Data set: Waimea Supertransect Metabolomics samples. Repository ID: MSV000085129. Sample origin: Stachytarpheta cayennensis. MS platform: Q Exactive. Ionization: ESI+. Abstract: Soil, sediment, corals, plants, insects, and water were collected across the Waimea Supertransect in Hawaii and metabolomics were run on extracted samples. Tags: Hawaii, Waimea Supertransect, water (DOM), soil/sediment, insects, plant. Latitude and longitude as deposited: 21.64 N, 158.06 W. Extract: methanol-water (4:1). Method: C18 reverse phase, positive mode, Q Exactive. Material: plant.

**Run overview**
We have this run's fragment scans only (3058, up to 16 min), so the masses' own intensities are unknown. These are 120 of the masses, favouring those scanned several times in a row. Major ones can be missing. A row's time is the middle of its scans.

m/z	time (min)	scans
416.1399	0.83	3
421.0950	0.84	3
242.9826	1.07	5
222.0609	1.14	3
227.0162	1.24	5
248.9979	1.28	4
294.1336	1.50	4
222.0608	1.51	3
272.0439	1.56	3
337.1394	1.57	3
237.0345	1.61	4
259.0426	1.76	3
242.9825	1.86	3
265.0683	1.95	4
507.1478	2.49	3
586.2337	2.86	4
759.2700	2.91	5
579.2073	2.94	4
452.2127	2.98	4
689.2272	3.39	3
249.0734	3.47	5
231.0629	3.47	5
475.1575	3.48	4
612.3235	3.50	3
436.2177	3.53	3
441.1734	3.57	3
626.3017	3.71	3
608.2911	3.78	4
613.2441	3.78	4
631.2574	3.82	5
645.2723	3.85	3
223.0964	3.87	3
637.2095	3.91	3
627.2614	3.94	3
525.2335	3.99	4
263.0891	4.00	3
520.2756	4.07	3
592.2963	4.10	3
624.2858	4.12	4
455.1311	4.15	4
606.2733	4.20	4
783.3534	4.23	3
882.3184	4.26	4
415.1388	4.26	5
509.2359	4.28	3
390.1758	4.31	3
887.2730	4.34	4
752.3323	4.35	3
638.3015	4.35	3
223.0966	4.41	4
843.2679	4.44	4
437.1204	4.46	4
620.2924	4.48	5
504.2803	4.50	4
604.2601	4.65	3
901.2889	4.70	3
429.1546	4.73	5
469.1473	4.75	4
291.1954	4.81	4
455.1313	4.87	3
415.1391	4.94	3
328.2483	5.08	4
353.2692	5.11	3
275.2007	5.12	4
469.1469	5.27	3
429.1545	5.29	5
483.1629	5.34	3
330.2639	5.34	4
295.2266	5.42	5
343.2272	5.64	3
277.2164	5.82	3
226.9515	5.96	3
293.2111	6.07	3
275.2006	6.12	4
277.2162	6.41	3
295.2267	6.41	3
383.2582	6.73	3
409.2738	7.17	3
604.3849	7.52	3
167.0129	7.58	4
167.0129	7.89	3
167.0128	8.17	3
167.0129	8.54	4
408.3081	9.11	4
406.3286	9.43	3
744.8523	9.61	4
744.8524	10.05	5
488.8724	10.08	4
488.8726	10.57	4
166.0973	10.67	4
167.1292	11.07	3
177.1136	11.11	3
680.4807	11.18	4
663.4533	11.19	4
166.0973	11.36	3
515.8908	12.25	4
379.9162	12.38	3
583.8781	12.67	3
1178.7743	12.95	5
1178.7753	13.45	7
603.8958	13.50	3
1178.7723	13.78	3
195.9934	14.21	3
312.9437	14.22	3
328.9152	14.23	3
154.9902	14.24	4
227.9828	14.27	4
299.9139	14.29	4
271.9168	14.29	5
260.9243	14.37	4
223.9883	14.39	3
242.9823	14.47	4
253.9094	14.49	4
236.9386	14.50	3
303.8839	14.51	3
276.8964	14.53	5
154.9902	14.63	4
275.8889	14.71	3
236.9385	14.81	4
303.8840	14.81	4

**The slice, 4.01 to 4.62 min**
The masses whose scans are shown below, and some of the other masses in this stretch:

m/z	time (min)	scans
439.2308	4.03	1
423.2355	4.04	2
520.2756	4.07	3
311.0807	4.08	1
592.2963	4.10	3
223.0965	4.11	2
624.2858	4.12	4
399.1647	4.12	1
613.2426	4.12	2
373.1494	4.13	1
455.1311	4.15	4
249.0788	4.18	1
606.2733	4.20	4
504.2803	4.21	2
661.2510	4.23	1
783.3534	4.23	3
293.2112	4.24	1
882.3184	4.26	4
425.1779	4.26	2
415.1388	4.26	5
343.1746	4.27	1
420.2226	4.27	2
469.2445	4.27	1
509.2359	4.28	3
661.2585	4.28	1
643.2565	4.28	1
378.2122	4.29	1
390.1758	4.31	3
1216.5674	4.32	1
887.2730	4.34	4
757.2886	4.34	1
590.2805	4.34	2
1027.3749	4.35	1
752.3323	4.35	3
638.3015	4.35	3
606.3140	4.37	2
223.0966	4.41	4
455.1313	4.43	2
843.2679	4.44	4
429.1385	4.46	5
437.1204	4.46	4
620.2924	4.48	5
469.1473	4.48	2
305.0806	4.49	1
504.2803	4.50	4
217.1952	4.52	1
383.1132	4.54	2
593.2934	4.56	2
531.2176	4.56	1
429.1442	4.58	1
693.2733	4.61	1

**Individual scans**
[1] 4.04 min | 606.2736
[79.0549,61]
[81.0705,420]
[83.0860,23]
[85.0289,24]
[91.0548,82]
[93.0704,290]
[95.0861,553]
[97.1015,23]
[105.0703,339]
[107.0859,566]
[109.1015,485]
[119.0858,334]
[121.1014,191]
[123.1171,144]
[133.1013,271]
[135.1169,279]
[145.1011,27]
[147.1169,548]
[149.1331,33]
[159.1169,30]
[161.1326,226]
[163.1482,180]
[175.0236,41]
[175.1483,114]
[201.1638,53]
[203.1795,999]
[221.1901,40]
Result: C27H44NO14+; most likely C27H40O14 as [M+NH4]+. No structure assigned. Estimated probability 0.89.
Annotated peaks:
  79.0549 = C6H7+
  81.0705 = C6H9+
  91.0548 = C7H7+
  93.0704 = C7H9+
  95.0861 = C7H11+
  105.0703 = C8H9+
  107.0859 = C8H11+
  109.1015 = C8H13+
  119.0858 = C9H11+
  121.1014 = C9H13+
  123.1171 = C9H15+
  133.1013 = C10H13+
  135.1169 = C10H15+
  147.1169 = C11H15+
  161.1326 = C12H17+
  163.1482 = C12H19+
  175.0236 = C6H7O6+
  175.1483 = C13H19+
  201.1638 = C15H21+
  203.1795 = C15H23+

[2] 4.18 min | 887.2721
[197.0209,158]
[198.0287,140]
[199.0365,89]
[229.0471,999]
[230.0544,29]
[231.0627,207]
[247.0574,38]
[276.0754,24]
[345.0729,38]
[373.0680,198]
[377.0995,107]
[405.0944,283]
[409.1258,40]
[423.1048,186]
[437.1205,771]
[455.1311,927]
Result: Ion formula probably C44H48NaO18+. Estimated probability 0.70.
Annotated peaks:
  197.0209 = C10H6NaO3+
  198.0287 = C10H7NaO3+•
  199.0365 = C10H8NaO3+
  229.0471 = C11H10NaO4+
  231.0627 = C11H12NaO4+
  373.0680 = C20H14NaO6+
  377.0995 = C20H18NaO6+
  405.0944 = C21H18NaO7+
  409.1258 = C21H22NaO7+
  423.1048 = C21H20NaO8+
  437.1205 = C22H22NaO8+
  455.1311 = C22H24NaO9+

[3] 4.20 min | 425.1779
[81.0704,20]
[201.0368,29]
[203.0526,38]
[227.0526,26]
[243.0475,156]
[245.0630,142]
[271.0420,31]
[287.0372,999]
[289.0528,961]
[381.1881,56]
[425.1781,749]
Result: C19H30NaO9+; most likely C19H30O9 as [M+Na]+. No structure assigned. Estimated probability 0.98.
Chance of each structure for C19H30O9 [M+Na]+:
  C=CC(C)(CCC=C(C)C)OC1OC(COC(=O)CC(=O)O)C(O)C(O)C1O, p=0.49
  CC(C)=CCCC(C)=CCOC1OC(COC(=O)CC(=O)O)C(O)C(O)C1O, p=0.18
  other, p=0.33
Annotated peaks:
  243.0475 = C8H12NaO7+
  245.0630 = C8H14NaO7+
  287.0372 = C9H12NaO9+
  289.0528 = C9H14NaO9+
  381.1881 = C18H30NaO7+ (CO2 lost)
  425.1781 = C19H30NaO9+ (precursor)

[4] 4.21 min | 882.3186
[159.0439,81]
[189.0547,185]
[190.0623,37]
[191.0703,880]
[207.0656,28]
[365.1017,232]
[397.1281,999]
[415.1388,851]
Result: Ion formula probably C44H52NO18+. This ion alone may not settle the call. Estimated probability 0.70.
Annotated peaks:
  159.0439 = C10H7O2+
  189.0547 = C11H9O3+
  191.0703 = C11H11O3+
  365.1017 = C21H17O6+
  397.1281 = C22H21O7+
  415.1388 = C22H23O8+

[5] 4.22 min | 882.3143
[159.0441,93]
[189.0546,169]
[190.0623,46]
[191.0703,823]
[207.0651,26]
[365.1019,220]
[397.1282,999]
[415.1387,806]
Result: Ion formula probably C44H52NO18+. This ion alone may not settle the call. Estimated probability 0.65.
Annotated peaks:
  159.0441 = C10H7O2+
  189.0546 = C11H9O3+
  191.0703 = C11H11O3+
  365.1019 = C21H17O6+
  397.1282 = C22H21O7+
  415.1387 = C22H23O8+

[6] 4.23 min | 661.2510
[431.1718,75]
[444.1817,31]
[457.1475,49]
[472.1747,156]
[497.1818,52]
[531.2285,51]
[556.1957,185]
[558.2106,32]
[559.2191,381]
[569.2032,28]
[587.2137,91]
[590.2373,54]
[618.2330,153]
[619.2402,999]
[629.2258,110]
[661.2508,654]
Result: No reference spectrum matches. Formula candidates: C34H37N4O10+, score 0.13. Neutral losses: CH4O to 629.2258.

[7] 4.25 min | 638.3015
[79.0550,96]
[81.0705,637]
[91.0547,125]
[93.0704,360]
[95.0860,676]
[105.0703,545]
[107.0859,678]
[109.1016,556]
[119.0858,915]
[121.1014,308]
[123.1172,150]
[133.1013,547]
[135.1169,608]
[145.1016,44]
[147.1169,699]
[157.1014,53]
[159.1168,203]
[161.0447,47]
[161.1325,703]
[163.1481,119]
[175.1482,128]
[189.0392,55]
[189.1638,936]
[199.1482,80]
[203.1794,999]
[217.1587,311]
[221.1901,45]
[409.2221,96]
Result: C28H48NO15+; most likely C28H44O15 as [M+NH4]+. No structure assigned. Estimated probability 0.74.
Annotated peaks:
  79.0550 = C6H7+
  81.0705 = C6H9+
  91.0547 = C7H7+
  93.0704 = C7H9+
  95.0860 = C7H11+
  105.0703 = C8H9+
  107.0859 = C8H11+
  109.1016 = C8H13+
  119.0858 = C9H11+
  121.1014 = C9H13+
  123.1172 = C9H15+
  133.1013 = C10H13+
  135.1169 = C10H15+
  145.1016 = C11H13+
  147.1169 = C11H15+
  157.1014 = C12H13+
  159.1168 = C12H15+
  161.0447 = C6H9O5+
  161.1325 = C12H17+
  163.1481 = C12H19+
  175.1482 = C13H19+
  189.0392 = C7H9O6+
  189.1638 = C14H21+
  199.1482 = C15H19+
  203.1794 = C15H23+
  217.1587 = C15H21O+
  221.1901 = C15H25O+
  409.2221 = C22H33O7+

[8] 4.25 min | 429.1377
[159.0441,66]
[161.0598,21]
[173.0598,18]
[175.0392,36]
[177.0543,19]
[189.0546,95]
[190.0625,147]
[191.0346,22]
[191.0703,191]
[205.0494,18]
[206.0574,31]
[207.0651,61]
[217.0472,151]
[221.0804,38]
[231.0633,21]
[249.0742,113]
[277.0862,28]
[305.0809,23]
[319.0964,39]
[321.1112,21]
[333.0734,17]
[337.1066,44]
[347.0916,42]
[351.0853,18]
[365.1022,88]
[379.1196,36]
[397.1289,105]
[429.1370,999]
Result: Ion formula probably C17H26NaO11+. Estimated probability 0.66.
Chance of each structure for C17H26O11 [M+Na]+:
  Ipolamiide, COC(=O)C1=COC(OC2OC(CO)C(O)C(O)C2O)C2C(C)(O)CCC12O, p=0.38
  Shanzhiside methyl ester, COC(=O)C1=COC(OC2OC(CO)C(O)C(O)C2O)C2C1C(O)CC2(C)O, p=0.03
  other, p=0.59
Annotated peaks:
  159.0441 = C10H7O2+
  161.0598 = C10H9O2+
  173.0598 = C11H9O2+
  175.0392 = C10H7O3+
  177.0543 = C10H9O3+
  189.0546 = C11H9O3+
  190.0625 = C11H10O3+•
  191.0346 = C10H7O4+
  191.0703 = C11H11O3+
  205.0494 = C11H9O4+
  206.0574 = C11H10O4+•
  207.0651 = C11H11O4+
  217.0472 = C10H10NaO4+
  221.0804 = C12H13O4+
  231.0633 = C11H12NaO4+
  249.0742 = C11H14NaO5+
  429.1370 = C17H26NaO11+ (precursor)

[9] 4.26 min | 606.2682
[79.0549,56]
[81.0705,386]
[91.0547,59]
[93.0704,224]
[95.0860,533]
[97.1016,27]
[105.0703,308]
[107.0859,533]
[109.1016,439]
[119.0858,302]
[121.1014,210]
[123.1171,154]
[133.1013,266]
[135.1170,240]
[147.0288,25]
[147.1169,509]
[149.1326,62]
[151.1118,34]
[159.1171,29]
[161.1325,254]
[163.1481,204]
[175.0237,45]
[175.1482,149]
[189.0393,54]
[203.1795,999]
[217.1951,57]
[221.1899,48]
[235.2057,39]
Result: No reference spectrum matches. No formula scored well. Fragments with one fitting formula: 163.1481 C12H19+, 161.1325 C12H17+, 149.1326 C11H17+, 147.1169 C11H15+, 135.1170 C10H15+, 133.1013 C10H13+, 123.1171 C9H15+, 121.1014 C9H13+, 119.0858 C9H11+, 109.1016 C8H13+, 107.0859 C8H11+, 105.0703 C8H9+, 95.0860 C7H11+, 93.0704 C7H9+, 91.0547 C7H7+, 81.0705 C6H9+, 79.0549 C6H7+.

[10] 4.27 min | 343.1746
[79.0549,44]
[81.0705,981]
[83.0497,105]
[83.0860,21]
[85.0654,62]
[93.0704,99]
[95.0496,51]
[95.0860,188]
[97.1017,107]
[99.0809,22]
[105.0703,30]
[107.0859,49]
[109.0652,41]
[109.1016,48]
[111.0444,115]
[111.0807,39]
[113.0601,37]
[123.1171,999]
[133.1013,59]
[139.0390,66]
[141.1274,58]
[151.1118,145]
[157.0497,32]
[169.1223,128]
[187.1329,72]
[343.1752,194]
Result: Composition C17H27O7+; not identified further. Estimated probability 0.92.
Annotated peaks:
  79.0549 = C6H7+
  81.0705 = C6H9+
  83.0497 = C5H7O+
  85.0654 = C5H9O+
  93.0704 = C7H9+
  95.0496 = C6H7O+
  95.0860 = C7H11+
  97.1017 = C7H13+
  107.0859 = C8H11+
  109.0652 = C7H9O+
  109.1016 = C8H13+
  111.0444 = C6H7O2+
  123.1171 = C9H15+
  133.1013 = C10H13+
  139.0390 = C7H7O3+
  141.1274 = C9H17O+
  151.1118 = C10H15O+
  169.1223 = C10H17O2+
  187.1329 = C10H19O3+
  343.1752 = C17H27O7+ (precursor)

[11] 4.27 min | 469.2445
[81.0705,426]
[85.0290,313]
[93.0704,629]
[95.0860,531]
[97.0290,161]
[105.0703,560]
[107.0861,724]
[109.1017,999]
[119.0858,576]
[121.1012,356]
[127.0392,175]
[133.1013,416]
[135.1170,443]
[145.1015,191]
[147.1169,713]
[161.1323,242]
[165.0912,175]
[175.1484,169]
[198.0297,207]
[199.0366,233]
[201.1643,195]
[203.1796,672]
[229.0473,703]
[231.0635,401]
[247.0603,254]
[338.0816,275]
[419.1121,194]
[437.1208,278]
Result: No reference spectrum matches. No formula scored well. Fragments with one fitting formula: 147.1169 C11H15+, 145.1015 C11H13+, 135.1170 C10H15+, 133.1013 C10H13+, 127.0392 C6H7O3+, 121.1012 C9H13+, 119.0858 C9H11+, 109.1017 C8H13+, 107.0861 C8H11+, 105.0703 C8H9+, 97.0290 C5H5O2+, 95.0860 C7H11+, 93.0704 C7H9+, 85.0290 C4H5O2+, 81.0705 C6H9+.

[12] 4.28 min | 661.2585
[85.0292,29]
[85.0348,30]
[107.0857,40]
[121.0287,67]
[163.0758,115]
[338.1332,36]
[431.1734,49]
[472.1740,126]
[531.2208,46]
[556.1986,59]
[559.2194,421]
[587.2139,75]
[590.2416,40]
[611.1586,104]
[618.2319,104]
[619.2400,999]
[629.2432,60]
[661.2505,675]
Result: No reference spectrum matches. Formula candidates: C31H46N2NaO8S2+, score 0.24.

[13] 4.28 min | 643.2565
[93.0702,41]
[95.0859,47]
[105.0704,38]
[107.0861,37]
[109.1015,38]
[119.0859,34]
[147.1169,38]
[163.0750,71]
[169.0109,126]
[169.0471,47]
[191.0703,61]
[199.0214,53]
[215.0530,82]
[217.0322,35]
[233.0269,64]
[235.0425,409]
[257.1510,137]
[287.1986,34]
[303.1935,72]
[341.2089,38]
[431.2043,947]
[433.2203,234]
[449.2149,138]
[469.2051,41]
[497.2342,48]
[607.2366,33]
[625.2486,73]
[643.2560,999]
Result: Appears at about the same time as scan 7, and together they fit one molecule, C28H44O15, as [M+NH4]+ there and [M+Na]+ here. The ion is then C28H44NaO15+.
Annotated peaks:
  93.0702 = C7H9+
  95.0859 = C7H11+
  109.1015 = C8H13+
  163.0750 = C10H11O2+
  169.0109 = C5H6NaO5+
  169.0471 = C6H10NaO4+
  191.0703 = C11H11O3+
  199.0214 = C6H8NaO6+
  215.0530 = C7H12NaO6+
  233.0269 = C6H10NaO8+
  235.0425 = C6H12NaO8+
  257.1510 = C15H22NaO2+
  303.1935 = C17H28NaO3+
  341.2089 = C20H30NaO3+
  431.2043 = C22H32NaO7+
  433.2203 = C22H34NaO7+
  449.2149 = C22H34NaO8+
  469.2051 = C21H34NaO10+
  625.2486 = C28H42NaO14+ (H2O lost)
  643.2560 = C28H44NaO15+ (precursor)

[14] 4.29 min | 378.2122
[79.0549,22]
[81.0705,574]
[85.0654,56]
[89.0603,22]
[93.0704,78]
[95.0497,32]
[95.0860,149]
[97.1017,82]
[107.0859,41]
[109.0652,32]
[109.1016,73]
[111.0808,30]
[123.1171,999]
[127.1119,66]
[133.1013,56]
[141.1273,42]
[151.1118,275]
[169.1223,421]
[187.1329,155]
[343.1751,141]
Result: C17H32NO8+; most likely C17H28O8 as [M+NH4]+. No structure assigned. Estimated probability 0.94.
Annotated peaks:
  81.0705 = C6H9+
  85.0654 = C5H9O+
  93.0704 = C7H9+
  95.0860 = C7H11+
  97.1017 = C7H13+
  107.0859 = C8H11+
  109.1016 = C8H13+
  123.1171 = C9H15+
  127.1119 = C8H15O+
  133.1013 = C10H13+
  141.1273 = C9H17O+
  151.1118 = C10H15O+
  169.1223 = C10H17O2+
  187.1329 = C10H19O3+
  343.1751 = C17H27O7+ (H2O + NH3 lost)

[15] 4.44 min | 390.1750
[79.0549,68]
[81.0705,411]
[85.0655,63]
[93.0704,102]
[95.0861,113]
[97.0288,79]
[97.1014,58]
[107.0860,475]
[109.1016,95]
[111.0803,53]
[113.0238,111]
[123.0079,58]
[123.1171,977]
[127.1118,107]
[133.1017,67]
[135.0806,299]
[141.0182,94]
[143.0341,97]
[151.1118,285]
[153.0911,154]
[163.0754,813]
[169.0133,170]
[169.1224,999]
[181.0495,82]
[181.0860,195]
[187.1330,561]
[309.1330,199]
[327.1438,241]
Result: C17H28NO9+; most likely C17H24O9 as [M+NH4]+. No structure assigned. Estimated probability 0.87.
Annotated peaks:
  79.0549 = C6H7+
  81.0705 = C6H9+
  85.0655 = C5H9O+
  93.0704 = C7H9+
  95.0861 = C7H11+
  97.0288 = C5H5O2+
  97.1014 = C7H13+
  107.0860 = C8H11+
  109.1016 = C8H13+
  111.0803 = C7H11O+
  113.0238 = C5H5O3+
  123.1171 = C9H15+
  127.1118 = C8H15O+
  133.1017 = C10H13+
  135.0806 = C9H11O+
  141.0182 = C6H5O4+
  143.0341 = C6H7O4+
  151.1118 = C10H15O+
  153.0911 = C9H13O2+
  163.0754 = C10H11O2+
  169.0133 = C7H5O5+
  169.1224 = C10H17O2+
  181.0495 = C9H9O4+
  181.0860 = C10H13O3+
  187.1330 = C10H19O3+
  309.1330 = C16H21O6+
  327.1438 = C16H23O7+ (CH5NO2 lost)

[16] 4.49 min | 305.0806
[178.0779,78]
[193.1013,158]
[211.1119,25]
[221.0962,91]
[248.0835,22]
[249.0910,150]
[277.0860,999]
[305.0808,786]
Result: Composition C19H13O4+; not identified further. Estimated probability 0.97.
Annotated peaks:
  221.0962 = C16H13O+ (C3O3 lost)
  249.0910 = C17H13O2+ (C2O2 lost)
  277.0860 = C18H13O3+ (CO lost)
  305.0808 = C19H13O4+ (precursor)

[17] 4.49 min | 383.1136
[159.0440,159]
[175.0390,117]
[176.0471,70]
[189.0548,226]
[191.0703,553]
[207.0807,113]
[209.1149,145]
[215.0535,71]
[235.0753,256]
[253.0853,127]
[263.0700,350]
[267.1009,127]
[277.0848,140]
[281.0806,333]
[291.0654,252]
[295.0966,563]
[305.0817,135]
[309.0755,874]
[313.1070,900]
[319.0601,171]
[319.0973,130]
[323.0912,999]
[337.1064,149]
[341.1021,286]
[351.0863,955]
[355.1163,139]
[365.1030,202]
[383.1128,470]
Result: Ion formula probably C21H19O7+. Estimated probability 0.70.
Annotated peaks:
  159.0440 = C10H7O2+
  175.0390 = C10H7O3+
  189.0548 = C11H9O3+
  191.0703 = C11H11O3+
  207.0807 = C15H11O+
  235.0753 = C16H11O2+
  263.0700 = C17H11O3+
  281.0806 = C17H13O4+
  291.0654 = C18H11O4+ (C3H8O3 lost)
  295.0966 = C18H15O4+ (C3H4O3 lost)
  305.0817 = C19H13O4+ (C2H6O3 lost)
  309.0755 = C18H13O5+ (C3H6O2 lost)
  313.1070 = C18H17O5+ (C3H2O2 lost)
  319.0601 = C19H11O5+
  319.0973 = C20H15O4+ (CH2O2 + H2O lost)
  323.0912 = C19H15O5+ (C2H4O2 lost)
  341.1021 = C19H17O6+ (C2H2O lost)
  351.0863 = C20H15O6+ (CH4O lost)
  365.1030 = C21H17O6+ (H2O lost)
  383.1128 = C21H19O7+ (precursor)

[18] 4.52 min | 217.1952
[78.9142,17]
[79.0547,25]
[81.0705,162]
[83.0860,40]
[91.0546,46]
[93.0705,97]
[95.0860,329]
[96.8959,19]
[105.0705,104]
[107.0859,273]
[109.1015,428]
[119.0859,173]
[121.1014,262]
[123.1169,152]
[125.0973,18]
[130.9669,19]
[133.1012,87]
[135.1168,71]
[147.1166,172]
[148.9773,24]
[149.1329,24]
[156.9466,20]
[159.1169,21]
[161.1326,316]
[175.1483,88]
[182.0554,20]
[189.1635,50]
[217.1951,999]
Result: Composition C16H25+; not identified further. Estimated probability 1.00.
Annotated peaks:
  79.0547 = C6H7+
  81.0705 = C6H9+
  83.0860 = C6H11+
  91.0546 = C7H7+
  93.0705 = C7H9+
  95.0860 = C7H11+
  105.0705 = C8H9+
  107.0859 = C8H11+
  109.1015 = C8H13+
  119.0859 = C9H11+ (C7H14 lost)
  121.1014 = C9H13+ (C7H12 lost)
  123.1169 = C9H15+ (C7H10 lost)
  133.1012 = C10H13+ (C6H12 lost)
  135.1168 = C10H15+ (C6H10 lost)
  147.1166 = C11H15+ (C5H10 lost)
  149.1329 = C11H17+ (C5H8 lost)
  159.1169 = C12H15+ (C4H10 lost)
  161.1326 = C12H17+ (C4H8 lost)
  175.1483 = C13H19+ (C3H6 lost)
  189.1635 = C14H21+ (C2H4 lost)
  217.1951 = C16H25+ (precursor)

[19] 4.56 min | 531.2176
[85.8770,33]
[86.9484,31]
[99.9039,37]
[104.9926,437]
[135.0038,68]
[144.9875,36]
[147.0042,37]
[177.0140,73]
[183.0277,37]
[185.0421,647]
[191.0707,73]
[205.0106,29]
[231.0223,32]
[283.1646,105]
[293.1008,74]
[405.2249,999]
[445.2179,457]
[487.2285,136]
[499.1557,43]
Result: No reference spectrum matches. No formula scored well. Neutral losses: CO2 to 487.2285, C3H2O3 to 445.2179.

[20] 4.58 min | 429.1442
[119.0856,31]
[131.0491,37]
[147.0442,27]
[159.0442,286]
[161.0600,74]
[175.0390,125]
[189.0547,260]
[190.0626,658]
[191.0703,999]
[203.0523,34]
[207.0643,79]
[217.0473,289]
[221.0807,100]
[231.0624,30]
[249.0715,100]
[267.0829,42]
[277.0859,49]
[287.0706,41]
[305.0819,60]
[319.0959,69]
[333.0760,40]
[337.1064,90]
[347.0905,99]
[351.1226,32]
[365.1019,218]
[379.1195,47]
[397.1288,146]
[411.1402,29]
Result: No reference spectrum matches. No formula scored well.

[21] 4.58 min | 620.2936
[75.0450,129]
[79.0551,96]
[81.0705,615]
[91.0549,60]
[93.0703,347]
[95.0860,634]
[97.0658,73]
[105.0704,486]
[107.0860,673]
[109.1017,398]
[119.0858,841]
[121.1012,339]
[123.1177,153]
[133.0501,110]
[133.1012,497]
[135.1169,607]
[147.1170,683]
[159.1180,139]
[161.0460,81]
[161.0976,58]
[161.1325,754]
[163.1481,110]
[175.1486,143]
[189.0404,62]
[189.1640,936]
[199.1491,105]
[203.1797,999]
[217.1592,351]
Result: C28H46NO14+; most likely C28H42O14 as [M+NH4]+. No structure assigned. Estimated probability 0.85.
Annotated peaks:
  75.0450 = C3H7O2+
  79.0551 = C6H7+
  81.0705 = C6H9+
  91.0549 = C7H7+
  93.0703 = C7H9+
  95.0860 = C7H11+
  97.0658 = C6H9O+
  105.0704 = C8H9+
  107.0860 = C8H11+
  109.1017 = C8H13+
  119.0858 = C9H11+
  121.1012 = C9H13+
  123.1177 = C9H15+
  133.0501 = C5H9O4+
  133.1012 = C10H13+
  135.1169 = C10H15+
  147.1170 = C11H15+
  159.1180 = C12H15+
  161.1325 = C12H17+
  163.1481 = C12H19+
  175.1486 = C13H19+
  189.0404 = C7H9O6+
  189.1640 = C14H21+
  199.1491 = C15H19+
  203.1797 = C15H23+
  217.1592 = C15H21O+

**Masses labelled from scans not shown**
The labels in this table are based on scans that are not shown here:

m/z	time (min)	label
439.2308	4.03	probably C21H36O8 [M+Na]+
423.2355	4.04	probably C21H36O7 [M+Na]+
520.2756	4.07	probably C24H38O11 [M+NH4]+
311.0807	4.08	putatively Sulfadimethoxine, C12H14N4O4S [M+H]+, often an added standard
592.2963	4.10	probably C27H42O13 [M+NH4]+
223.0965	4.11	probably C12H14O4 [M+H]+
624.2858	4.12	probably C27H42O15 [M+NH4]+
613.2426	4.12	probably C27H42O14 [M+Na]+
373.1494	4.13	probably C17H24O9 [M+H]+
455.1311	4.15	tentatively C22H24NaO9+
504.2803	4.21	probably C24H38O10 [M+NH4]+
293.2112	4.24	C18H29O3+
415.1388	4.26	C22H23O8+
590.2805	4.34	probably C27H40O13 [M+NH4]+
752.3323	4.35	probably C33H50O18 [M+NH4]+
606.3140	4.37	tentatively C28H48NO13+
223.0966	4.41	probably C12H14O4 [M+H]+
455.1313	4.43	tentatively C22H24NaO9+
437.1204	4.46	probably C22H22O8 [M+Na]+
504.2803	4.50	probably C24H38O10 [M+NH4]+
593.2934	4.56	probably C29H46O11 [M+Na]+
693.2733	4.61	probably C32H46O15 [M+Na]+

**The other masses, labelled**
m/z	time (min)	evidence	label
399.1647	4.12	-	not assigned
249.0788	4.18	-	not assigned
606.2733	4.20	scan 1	probably C27H40O14 [M+NH4]+
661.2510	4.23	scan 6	not assigned
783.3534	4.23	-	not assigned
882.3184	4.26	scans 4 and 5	tentatively C44H52NO18+
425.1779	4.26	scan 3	probably C19H30O9 [M+Na]+
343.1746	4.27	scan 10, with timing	probably [M+H-H2O]+ of the molecule that gives 378.2122 (C17H28O8)
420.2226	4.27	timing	probably [M+NH4]+ of the molecule that gives 425.1779 (C19H30O9)
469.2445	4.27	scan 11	not assigned
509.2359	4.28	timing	probably [M+Na]+ of the molecule that gives 504.2803 (C24H38O10)
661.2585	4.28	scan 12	not assigned
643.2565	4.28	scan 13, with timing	probably [M+Na]+ of the molecule that gives 638.3015 (C28H44O15)
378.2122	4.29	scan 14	probably C17H28O8 [M+NH4]+
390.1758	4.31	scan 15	probably C17H24O9 [M+NH4]+
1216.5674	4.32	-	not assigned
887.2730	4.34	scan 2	tentatively C44H48NaO18+
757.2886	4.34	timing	probably [M+Na]+ of the molecule that gives 752.3323 (C33H50O18)
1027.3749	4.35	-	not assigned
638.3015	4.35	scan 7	probably C28H44O15 [M+NH4]+
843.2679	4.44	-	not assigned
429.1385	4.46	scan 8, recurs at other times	tentatively C17H26NaO11+ (perhaps background, or a peak's tail)
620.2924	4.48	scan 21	probably C28H42O14 [M+NH4]+
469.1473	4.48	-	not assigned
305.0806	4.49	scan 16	C19H13O4+
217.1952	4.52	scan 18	C16H25+
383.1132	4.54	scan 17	tentatively C21H19O7+
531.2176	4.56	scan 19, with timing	probably [M+2Na-H]+ of the molecule that gives 504.2803 (C24H38O10)
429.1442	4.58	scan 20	not assigned

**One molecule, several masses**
- At 4.21 min, 2 masses probably come from one molecule, C24H38O10: 504.2803 [M+NH4]+ and 509.2359 [M+Na]+.
- At 4.26 min, 2 masses probably come from one molecule, C19H30O9: 425.1779 [M+Na]+ and 420.2226 [M+NH4]+.
- At 4.29 min, 2 masses probably come from one molecule, C17H28O8: 378.2122 [M+NH4]+ and 343.1746 [M+H-H2O]+.
- At 4.35 min, 2 masses probably come from one molecule, C33H50O18: 752.3323 [M+NH4]+ and 757.2886 [M+Na]+.
- At 4.35 min, 2 masses probably come from one molecule, C28H44O15: 638.3015 [M+NH4]+ and 643.2565 [M+Na]+.
- At 4.50 min, 2 masses probably come from one molecule, C24H38O10: 504.2803 [M+NH4]+ and 531.2176 [M+2Na-H]+.